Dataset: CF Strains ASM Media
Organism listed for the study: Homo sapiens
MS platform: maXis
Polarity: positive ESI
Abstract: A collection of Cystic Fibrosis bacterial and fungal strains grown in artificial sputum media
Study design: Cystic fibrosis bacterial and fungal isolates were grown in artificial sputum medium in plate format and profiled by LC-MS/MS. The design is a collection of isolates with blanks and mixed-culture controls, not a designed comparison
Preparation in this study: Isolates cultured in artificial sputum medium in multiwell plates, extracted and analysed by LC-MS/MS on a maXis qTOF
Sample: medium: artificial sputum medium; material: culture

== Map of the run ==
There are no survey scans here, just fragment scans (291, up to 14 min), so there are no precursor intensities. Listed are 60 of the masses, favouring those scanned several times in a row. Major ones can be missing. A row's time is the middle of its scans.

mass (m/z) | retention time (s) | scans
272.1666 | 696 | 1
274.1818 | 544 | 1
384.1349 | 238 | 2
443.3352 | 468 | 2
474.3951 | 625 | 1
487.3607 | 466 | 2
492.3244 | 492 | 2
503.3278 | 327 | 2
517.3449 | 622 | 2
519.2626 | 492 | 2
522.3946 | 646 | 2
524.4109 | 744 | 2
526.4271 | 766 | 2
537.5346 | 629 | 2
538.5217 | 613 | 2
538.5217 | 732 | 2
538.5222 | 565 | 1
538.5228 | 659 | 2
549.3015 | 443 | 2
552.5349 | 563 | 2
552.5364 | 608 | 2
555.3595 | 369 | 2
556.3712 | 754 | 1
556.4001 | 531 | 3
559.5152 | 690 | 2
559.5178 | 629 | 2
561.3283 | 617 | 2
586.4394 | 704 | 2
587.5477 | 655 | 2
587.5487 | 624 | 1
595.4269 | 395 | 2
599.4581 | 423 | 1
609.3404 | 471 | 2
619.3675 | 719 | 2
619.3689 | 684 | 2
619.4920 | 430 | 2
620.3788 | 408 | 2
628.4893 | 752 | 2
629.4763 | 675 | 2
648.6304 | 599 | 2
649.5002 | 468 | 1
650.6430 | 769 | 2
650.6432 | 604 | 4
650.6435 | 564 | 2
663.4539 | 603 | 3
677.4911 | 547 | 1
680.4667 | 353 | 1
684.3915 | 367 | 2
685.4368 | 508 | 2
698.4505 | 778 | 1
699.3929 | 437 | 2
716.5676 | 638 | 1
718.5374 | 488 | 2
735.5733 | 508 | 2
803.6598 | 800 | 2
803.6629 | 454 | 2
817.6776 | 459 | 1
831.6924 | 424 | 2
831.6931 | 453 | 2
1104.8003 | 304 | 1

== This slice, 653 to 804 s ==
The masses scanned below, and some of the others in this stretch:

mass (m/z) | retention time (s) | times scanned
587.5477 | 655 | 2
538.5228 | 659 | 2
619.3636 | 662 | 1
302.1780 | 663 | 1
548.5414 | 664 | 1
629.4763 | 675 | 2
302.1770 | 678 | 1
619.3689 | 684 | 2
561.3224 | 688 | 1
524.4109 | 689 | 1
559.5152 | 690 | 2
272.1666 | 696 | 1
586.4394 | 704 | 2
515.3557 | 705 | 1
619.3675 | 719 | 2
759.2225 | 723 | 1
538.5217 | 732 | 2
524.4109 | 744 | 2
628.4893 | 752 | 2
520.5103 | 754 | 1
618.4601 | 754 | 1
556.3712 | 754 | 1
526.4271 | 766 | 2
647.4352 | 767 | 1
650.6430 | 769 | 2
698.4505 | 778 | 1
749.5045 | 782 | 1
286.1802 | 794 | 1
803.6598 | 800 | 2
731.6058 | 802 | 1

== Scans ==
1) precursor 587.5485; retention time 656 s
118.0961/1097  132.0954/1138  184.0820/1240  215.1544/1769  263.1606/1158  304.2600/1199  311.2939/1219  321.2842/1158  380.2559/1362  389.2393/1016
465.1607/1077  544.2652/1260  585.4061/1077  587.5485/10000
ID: Tentative composition C36H72N2NaO2+. Another ion of the same compound would help confirm this.

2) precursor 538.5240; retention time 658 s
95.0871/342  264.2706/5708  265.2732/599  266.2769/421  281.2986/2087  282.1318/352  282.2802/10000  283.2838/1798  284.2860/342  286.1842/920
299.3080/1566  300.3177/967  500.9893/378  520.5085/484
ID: Probably Cer 34:1;O2, C34H67NO3, as [M+H]+. This scan alone may not settle the call. (p = 0.70)

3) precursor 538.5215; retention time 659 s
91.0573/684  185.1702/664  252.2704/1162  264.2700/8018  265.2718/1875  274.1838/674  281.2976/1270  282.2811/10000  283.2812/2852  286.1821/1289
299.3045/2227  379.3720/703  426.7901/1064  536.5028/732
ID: ceramide; Cer 18:1;O2/16:0; C34H67NO3; [M+H]+.

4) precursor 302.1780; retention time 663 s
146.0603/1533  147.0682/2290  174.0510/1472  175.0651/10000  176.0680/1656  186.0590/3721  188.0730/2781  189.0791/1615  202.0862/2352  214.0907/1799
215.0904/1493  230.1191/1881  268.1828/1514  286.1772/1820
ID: Candidate ion formulas, none certain: C15H28NO3S+, score 0.53. Top candidate: [M+H]+ of C15H27NO3S. Under C15H28NO3S+: fragment formulas: 230.1191 C11H20NO2S+, 188.0730 C8H14NO2S+, 186.0590 C8H12NO2S+.

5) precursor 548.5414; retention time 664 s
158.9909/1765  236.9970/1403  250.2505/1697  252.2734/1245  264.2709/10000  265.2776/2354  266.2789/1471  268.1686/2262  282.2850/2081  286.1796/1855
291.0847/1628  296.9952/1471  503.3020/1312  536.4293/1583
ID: [M+H-H2O]+ of Cer 18:1;O2/18:0, C36H71NO3 (rule-based lipid annotation).

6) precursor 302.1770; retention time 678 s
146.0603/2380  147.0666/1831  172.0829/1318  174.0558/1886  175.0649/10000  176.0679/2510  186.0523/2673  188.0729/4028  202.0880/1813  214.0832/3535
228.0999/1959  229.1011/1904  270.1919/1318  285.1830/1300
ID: Assigned ions: 174.0558 C10H8NO2+, 146.0603 C9H8NO+. Tentative composition C18H24NO3+. Some main peaks are unassigned, so the spectrum may be mixed.

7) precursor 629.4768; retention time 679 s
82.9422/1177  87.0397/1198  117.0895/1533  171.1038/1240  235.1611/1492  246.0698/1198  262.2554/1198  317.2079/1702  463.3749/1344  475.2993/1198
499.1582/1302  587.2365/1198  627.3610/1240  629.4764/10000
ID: Tentative composition C37H66NaO6+. This scan alone may not settle the call.

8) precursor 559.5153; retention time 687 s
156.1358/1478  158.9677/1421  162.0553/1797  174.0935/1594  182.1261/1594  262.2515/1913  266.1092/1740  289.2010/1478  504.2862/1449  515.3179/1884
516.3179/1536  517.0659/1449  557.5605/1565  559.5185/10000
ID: Tentative composition C34H68N2NaO2+. Another ion of the same compound would help confirm this.

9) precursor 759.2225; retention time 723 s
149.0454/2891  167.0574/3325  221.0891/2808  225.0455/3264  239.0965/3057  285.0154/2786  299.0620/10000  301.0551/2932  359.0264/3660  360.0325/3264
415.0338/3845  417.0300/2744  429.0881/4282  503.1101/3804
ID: Likely siloxane background ion. (p = 0.95)

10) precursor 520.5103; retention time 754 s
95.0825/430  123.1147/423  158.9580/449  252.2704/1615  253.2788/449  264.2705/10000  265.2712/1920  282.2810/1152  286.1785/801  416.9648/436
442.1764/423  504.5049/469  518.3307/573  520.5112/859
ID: Fragment formulas: 264.2705 C18H34N+, 252.2704 C17H34N+. ceramide; Cer 18:1;O2/16:0; C34H67NO3; [M+H-H2O]+.

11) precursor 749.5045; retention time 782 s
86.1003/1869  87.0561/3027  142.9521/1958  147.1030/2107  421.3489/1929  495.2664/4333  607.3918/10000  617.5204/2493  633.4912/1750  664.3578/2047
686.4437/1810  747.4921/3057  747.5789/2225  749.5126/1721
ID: Small ions: 87.0561 C3H7N2O+.

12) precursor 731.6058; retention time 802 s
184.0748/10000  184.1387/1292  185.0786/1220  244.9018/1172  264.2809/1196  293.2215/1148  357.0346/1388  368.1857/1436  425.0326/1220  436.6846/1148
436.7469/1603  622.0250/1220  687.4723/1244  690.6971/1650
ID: Level 3: SM 36:1;O2 | C41H83N2O6P | [M+H]+.

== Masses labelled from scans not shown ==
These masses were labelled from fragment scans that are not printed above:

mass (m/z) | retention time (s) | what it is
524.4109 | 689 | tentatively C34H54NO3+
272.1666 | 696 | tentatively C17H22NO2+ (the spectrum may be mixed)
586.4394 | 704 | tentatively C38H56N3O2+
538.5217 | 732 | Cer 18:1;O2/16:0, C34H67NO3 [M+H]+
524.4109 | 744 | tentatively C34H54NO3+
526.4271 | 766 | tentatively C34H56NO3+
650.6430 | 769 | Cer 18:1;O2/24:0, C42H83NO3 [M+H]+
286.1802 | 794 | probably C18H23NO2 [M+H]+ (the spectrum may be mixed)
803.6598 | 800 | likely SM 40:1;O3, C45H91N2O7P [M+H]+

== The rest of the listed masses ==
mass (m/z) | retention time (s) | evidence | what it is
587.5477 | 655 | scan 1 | tentatively C36H72N2NaO2+
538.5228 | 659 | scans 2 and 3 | likely Cer 34:1;O2, C34H67NO3 [M+H]+
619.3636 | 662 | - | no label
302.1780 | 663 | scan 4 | no label
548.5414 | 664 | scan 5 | Cer 18:1;O2/18:0, C36H71NO3 [M+H-H2O]+
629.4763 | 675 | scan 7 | tentatively C37H66NaO6+
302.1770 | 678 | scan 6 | tentatively C18H24NO3+ (the spectrum may be mixed)
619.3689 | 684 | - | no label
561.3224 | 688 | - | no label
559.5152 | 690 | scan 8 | tentatively C34H68N2NaO2+
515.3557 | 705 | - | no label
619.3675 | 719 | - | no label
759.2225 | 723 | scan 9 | probably a siloxane background ion
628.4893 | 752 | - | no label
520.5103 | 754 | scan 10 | Cer 18:1;O2/16:0, C34H67NO3 [M+H-H2O]+
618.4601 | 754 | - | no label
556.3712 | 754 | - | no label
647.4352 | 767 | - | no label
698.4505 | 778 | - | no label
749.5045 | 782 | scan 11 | no label
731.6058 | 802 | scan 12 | SM 36:1;O2, C41H83N2O6P [M+H]+